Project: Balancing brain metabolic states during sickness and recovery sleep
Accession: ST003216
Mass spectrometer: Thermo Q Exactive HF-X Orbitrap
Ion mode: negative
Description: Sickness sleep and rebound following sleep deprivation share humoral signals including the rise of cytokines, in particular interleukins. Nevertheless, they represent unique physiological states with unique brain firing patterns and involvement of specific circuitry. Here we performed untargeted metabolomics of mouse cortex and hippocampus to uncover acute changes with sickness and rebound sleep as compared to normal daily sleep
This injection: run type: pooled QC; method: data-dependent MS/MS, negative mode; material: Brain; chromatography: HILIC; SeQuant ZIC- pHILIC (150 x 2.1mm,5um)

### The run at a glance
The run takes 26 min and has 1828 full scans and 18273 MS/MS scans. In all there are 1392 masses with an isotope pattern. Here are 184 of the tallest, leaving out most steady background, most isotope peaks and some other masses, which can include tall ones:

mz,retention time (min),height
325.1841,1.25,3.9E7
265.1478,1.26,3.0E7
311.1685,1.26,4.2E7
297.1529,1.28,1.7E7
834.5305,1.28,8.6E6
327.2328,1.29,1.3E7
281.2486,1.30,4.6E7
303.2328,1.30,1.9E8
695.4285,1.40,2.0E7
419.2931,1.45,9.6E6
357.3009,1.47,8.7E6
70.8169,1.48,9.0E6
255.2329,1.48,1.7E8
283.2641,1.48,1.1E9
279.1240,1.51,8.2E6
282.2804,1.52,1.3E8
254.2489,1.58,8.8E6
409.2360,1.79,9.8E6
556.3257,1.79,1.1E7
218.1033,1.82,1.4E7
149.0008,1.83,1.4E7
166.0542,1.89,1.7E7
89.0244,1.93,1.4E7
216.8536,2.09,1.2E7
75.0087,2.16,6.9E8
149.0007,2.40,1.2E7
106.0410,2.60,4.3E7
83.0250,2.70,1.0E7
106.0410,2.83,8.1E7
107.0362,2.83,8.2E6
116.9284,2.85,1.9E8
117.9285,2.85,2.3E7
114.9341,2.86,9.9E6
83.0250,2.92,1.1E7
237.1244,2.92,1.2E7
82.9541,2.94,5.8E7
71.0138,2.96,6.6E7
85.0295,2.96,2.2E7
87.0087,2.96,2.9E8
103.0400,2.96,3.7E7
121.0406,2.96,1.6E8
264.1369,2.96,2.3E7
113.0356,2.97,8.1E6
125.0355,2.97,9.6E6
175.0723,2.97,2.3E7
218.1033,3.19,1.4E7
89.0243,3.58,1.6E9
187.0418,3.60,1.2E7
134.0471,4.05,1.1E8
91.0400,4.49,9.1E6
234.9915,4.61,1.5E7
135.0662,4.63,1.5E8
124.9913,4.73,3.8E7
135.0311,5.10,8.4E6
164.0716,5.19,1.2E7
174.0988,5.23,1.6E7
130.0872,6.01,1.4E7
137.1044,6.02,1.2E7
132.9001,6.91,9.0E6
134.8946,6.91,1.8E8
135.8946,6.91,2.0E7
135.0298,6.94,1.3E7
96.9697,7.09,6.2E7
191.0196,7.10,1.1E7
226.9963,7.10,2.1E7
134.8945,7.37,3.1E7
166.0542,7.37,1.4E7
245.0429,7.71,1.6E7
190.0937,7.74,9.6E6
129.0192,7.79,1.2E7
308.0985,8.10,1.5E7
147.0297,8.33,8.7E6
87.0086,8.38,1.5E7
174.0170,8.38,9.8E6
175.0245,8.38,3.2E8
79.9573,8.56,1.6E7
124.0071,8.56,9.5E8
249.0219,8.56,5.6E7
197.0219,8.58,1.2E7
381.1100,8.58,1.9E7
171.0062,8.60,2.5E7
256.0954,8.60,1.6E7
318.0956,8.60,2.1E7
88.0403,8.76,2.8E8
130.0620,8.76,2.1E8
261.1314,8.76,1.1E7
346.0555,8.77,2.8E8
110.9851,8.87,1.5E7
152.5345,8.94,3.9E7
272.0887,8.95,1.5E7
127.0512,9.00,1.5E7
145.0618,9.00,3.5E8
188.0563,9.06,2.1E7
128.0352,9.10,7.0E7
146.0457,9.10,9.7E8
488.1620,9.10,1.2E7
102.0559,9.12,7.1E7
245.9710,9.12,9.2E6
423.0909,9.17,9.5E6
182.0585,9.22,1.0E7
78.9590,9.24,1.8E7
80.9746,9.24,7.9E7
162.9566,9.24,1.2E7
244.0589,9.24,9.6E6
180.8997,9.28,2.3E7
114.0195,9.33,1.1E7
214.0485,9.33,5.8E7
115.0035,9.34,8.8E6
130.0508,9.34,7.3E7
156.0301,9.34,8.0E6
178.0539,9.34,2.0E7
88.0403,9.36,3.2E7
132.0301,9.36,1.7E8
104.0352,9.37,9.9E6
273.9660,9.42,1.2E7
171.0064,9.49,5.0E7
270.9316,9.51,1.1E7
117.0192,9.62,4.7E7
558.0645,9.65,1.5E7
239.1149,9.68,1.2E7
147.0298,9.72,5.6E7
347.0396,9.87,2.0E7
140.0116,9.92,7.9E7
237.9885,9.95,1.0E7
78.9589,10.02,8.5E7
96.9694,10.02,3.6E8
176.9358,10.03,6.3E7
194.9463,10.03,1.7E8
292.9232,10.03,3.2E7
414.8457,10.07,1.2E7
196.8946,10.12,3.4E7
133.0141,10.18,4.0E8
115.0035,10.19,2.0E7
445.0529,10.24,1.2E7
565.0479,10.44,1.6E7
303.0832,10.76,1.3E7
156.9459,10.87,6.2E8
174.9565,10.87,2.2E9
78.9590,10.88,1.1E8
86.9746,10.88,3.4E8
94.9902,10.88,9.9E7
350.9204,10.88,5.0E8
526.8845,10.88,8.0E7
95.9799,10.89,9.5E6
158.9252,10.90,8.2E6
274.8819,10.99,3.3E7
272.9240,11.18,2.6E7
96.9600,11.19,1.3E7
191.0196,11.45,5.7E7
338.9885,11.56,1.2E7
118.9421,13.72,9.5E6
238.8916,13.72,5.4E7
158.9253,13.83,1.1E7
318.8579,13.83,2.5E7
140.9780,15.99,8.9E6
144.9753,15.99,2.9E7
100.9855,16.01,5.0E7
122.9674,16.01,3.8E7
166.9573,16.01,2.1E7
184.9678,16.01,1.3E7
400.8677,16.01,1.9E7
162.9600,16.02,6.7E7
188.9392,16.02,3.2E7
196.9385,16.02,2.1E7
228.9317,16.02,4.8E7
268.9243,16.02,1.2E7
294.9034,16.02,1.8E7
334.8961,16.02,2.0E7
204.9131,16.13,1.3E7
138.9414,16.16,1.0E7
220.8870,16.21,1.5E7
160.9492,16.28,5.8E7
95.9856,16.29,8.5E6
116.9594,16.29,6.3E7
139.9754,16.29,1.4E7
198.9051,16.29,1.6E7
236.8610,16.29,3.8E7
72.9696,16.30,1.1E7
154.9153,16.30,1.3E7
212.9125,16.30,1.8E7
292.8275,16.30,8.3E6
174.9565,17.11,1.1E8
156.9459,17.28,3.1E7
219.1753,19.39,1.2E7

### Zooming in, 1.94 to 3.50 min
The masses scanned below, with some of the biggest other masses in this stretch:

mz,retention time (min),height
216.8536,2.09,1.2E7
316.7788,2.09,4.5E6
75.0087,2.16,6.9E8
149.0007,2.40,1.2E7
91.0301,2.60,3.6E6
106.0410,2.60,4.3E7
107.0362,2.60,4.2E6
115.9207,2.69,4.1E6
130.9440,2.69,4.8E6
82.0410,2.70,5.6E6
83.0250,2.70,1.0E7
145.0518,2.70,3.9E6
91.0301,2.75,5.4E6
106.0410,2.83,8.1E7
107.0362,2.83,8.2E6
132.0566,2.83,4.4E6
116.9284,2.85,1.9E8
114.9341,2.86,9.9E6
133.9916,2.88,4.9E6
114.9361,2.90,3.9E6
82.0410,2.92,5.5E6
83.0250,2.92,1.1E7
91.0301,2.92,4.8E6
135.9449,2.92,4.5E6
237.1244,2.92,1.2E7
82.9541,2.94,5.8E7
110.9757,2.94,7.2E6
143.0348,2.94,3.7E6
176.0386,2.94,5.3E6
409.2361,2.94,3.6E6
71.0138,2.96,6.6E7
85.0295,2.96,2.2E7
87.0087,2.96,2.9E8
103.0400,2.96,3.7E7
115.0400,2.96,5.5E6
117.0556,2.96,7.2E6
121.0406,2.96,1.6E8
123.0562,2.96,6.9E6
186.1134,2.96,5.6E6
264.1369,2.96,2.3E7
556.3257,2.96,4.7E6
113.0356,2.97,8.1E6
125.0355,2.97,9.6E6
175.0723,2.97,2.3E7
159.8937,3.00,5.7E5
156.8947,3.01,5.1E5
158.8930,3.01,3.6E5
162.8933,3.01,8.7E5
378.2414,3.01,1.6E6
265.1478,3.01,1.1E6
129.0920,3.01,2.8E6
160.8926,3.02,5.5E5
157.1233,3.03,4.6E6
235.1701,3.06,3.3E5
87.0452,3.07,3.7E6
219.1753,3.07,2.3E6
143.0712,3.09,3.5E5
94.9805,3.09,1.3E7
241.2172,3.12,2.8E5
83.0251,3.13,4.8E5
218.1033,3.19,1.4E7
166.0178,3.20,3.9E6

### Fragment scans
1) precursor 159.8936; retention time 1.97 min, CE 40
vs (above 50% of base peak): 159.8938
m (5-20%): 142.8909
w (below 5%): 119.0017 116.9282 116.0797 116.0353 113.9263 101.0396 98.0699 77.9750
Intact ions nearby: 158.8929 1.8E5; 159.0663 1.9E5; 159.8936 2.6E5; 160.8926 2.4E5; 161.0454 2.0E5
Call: Reads as inorganic or metal-containing ion. (p = 0.80)

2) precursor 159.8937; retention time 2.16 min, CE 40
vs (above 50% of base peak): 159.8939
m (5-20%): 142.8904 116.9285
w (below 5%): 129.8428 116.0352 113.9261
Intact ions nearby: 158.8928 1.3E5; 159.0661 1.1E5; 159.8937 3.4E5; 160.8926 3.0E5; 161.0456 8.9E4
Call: Reads as inorganic or metal-containing ion. (p = 0.80)

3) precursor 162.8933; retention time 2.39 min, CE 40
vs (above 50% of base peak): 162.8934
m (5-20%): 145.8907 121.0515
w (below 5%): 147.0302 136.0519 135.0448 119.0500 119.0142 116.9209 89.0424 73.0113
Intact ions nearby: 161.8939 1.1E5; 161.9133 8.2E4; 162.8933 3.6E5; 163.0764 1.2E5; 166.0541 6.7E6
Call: No formula scored well. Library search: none.

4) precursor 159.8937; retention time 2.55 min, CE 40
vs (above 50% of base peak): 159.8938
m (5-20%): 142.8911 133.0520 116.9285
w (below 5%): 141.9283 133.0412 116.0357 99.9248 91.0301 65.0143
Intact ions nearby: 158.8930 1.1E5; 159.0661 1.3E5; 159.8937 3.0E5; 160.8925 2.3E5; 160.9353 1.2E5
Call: No formula scored well. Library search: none.

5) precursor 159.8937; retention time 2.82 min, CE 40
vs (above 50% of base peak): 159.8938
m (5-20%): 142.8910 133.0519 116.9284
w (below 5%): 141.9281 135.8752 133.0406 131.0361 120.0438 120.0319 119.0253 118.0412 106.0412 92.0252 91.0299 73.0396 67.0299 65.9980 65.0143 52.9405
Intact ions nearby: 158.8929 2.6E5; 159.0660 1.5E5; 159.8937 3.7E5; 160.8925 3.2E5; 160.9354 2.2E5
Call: No formula scored well. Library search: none.

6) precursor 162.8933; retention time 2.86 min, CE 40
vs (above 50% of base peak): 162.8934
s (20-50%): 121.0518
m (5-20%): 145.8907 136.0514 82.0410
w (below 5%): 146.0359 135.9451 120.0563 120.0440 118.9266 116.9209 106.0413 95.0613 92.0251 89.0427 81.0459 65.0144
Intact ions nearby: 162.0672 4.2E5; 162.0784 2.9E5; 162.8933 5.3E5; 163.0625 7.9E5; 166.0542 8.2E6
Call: No formula scored well. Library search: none. The spectrum may be mixed.

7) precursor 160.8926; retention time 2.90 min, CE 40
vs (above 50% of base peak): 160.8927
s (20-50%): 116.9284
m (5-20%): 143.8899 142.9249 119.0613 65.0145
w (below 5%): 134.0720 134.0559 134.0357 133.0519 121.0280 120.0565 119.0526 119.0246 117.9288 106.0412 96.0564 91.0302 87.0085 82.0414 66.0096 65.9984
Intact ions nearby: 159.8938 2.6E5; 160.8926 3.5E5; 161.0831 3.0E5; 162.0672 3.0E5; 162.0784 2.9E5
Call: No formula scored well. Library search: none. The spectrum may be mixed.

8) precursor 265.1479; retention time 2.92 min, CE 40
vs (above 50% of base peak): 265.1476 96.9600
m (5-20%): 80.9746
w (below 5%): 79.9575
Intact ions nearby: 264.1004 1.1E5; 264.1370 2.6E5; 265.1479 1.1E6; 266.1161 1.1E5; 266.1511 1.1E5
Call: Ion C12H25O4S-, likely [M-H]- of C12H26O4S; structure open. (p = 0.85). Likely class: Organic sulfuric acids and derivatives.
Assigned peaks: 96.9600: HO4S-; 265.1476: C12H25O4S- (precursor)

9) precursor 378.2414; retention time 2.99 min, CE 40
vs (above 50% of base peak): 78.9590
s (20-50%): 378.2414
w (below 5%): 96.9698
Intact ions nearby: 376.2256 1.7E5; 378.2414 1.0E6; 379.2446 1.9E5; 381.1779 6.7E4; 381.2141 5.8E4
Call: Likely the lipid SPBP 18:1;O2 (C18H38NO5P, [M-H]-). (p = 0.87).
Assigned peaks: 78.9590: O3P-; 378.2414: C18H37NO5P- (precursor)

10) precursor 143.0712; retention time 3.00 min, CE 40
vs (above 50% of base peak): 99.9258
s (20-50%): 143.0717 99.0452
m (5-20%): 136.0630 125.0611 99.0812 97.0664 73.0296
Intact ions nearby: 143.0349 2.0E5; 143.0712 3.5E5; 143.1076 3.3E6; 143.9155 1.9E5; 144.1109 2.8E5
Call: The ion is C7H11O3-. The spectrum may be mixed.

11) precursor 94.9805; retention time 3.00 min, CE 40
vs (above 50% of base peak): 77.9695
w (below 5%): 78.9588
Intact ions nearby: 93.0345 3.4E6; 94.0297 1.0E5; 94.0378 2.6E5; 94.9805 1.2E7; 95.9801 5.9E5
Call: Tentative composition CH3O3S-. The call may need more than this one scan. Some main peaks are unassigned, so the spectrum may be mixed.

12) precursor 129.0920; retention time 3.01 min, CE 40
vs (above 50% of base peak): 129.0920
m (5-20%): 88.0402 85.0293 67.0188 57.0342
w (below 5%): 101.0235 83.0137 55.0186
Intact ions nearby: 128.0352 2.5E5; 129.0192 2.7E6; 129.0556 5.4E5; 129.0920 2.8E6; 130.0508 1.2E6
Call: Ion C7H13O2-, likely [M-H]- of C7H14O2; structure open. (p = 0.96) Likely class: Fatty Acyls. The spectrum may be mixed.
Assigned peaks: 55.0186: C3H3O- (loss of C4H10O); 57.0342: C3H5O- (loss of C4H8O); 67.0188: C4H3O-; 85.0293: C4H5O2- (loss of C3H8); 129.0920: C7H13O2- (precursor)

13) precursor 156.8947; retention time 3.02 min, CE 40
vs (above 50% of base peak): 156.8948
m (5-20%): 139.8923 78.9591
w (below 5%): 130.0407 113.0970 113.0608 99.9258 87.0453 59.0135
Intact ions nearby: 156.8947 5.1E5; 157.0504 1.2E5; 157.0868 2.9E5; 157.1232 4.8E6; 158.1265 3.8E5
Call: Reads as inorganic or metal-containing ion. This scan alone may not settle the call. (p = 0.77) The spectrum may be mixed.

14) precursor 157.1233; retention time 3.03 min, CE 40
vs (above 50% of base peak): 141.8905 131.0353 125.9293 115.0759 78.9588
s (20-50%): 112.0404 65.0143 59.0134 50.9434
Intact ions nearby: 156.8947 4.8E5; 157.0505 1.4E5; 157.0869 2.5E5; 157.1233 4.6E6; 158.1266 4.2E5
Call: Ion C9H17O2-, likely [M-H]- of C9H18O2; structure open. Some main peaks are unassigned, so the spectrum may be mixed.

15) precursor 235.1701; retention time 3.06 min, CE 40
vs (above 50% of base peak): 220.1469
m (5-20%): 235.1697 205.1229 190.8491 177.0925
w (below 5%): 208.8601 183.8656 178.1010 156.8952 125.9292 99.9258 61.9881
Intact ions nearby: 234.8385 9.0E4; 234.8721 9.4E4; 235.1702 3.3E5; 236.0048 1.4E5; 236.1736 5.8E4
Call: Ranked ion formulas (unconfirmed): C15H23O2- 0.82. If right, neutral C15H24O2, [M-H]-. If C15H23O2-: fragments: 205.1229 C13H17O2-, 177.0925 C11H13O2-. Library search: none.

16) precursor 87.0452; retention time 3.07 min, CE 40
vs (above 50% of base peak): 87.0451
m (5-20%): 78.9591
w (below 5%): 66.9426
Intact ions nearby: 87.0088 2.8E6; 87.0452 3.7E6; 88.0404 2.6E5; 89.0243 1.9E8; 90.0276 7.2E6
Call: The ion is C4H7O2-. Another ion of the same compound would help confirm this.

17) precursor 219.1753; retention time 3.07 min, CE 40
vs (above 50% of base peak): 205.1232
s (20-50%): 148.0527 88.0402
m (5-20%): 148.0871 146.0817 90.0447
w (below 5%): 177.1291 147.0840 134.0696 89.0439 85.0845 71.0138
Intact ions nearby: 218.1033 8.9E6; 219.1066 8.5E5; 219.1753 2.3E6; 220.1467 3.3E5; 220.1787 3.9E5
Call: Tentative composition C15H23O-. This scan alone may not settle the call. Some main peaks are unassigned, so the spectrum may be mixed.

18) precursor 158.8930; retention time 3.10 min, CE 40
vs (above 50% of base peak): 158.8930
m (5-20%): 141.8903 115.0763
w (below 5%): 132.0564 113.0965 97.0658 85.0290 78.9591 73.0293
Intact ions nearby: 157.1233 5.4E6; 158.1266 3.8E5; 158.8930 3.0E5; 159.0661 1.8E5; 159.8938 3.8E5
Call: No formula scored well. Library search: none.

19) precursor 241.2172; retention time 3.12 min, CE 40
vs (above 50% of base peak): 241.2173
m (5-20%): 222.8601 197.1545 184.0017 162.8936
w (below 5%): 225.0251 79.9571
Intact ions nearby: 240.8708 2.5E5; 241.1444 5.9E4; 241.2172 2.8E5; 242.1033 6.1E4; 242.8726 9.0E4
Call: Ion C15H29O2-, likely [M-H]- of C15H30O2; structure open. The spectrum may be mixed.

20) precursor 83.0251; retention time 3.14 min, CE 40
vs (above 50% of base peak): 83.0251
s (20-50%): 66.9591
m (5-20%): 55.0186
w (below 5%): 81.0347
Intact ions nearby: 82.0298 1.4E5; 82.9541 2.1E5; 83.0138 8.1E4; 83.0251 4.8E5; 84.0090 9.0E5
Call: Ion C3H3N2O-, likely [M-H]- of C3H4N2O; structure open.

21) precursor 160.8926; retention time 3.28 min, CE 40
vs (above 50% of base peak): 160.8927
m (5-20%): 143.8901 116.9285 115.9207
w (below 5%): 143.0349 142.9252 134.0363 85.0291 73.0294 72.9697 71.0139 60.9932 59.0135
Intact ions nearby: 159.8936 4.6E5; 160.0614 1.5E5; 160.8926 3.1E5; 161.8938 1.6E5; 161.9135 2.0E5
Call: Reads as inorganic or metal-containing ion. This scan alone may not settle the call. (p = 0.78)

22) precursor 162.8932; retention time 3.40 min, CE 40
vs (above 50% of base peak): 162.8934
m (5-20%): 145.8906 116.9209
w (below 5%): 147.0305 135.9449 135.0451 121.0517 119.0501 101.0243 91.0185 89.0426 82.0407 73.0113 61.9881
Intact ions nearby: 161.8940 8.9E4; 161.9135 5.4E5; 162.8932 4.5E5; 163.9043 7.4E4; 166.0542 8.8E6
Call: No formula scored well. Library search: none.

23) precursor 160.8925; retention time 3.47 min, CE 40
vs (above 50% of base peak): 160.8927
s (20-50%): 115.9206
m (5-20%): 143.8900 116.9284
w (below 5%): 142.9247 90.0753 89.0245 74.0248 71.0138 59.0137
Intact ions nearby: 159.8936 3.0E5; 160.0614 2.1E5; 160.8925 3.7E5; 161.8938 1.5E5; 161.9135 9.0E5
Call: Reads as inorganic or metal-containing ion. (p = 0.80)

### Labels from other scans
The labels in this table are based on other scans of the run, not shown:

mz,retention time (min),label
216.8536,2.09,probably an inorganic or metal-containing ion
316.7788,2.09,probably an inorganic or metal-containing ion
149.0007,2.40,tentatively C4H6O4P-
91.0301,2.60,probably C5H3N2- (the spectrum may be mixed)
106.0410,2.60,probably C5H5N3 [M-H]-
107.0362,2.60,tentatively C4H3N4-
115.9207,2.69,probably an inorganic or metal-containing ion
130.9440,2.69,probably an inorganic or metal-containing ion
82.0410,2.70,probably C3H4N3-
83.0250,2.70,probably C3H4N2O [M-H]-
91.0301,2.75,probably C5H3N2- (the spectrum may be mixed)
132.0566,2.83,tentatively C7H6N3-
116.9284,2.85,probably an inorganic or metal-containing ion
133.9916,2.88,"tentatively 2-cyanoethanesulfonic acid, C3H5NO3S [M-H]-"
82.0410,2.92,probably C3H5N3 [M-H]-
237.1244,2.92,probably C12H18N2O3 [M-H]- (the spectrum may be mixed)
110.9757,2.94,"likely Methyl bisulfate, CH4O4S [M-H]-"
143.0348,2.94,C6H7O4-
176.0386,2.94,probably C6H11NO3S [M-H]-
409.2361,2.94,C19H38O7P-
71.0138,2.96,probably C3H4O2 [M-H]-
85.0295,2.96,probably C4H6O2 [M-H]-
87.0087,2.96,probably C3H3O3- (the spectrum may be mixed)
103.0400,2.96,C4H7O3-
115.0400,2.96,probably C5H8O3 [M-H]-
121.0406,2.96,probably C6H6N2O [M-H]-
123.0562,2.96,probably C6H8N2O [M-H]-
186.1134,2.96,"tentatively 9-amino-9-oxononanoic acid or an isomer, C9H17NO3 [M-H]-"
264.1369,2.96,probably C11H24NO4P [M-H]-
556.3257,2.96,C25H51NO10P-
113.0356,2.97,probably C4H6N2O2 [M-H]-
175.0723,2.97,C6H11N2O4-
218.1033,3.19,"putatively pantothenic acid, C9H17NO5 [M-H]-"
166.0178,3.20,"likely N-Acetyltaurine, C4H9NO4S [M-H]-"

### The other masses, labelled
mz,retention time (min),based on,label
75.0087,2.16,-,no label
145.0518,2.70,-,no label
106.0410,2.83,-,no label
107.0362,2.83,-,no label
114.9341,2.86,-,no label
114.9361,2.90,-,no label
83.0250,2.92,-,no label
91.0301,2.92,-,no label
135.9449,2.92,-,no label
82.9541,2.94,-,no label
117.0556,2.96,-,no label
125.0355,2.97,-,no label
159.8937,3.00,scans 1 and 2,probably an inorganic or metal-containing ion
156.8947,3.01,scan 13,probably an inorganic or metal-containing ion
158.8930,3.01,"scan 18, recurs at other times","no label (perhaps background, or a peak's tail)"
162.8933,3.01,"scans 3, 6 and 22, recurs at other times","no label (perhaps background, or a peak's tail)"
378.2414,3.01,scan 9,"likely SPBP 18:1;O2, C18H38NO5P [M-H]-"
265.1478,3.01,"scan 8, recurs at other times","probably C12H26O4S [M-H]- (perhaps background, or a peak's tail)"
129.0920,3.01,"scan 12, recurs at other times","probably C7H14O2 [M-H]- (the spectrum may be mixed) (perhaps background, or a peak's tail)"
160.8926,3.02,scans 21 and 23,probably an inorganic or metal-containing ion
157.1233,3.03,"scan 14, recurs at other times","probably C9H18O2 [M-H]- (the spectrum may be mixed) (perhaps background, or a peak's tail)"
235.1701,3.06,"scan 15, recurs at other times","no label (perhaps background, or a peak's tail)"
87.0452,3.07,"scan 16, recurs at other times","probably C4H7O2- (perhaps background, or a peak's tail)"
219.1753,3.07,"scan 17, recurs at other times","tentatively C15H23O- (the spectrum may be mixed) (perhaps background, or a peak's tail)"
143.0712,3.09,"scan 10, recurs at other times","probably C7H11O3- (the spectrum may be mixed) (perhaps background, or a peak's tail)"
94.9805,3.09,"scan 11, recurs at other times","tentatively CH3O3S- (the spectrum may be mixed) (perhaps background, or a peak's tail)"
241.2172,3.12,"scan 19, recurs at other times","probably C15H30O2 [M-H]- (the spectrum may be mixed) (perhaps background, or a peak's tail)"
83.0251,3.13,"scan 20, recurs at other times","probably C3H4N2O [M-H]- (perhaps background, or a peak's tail)"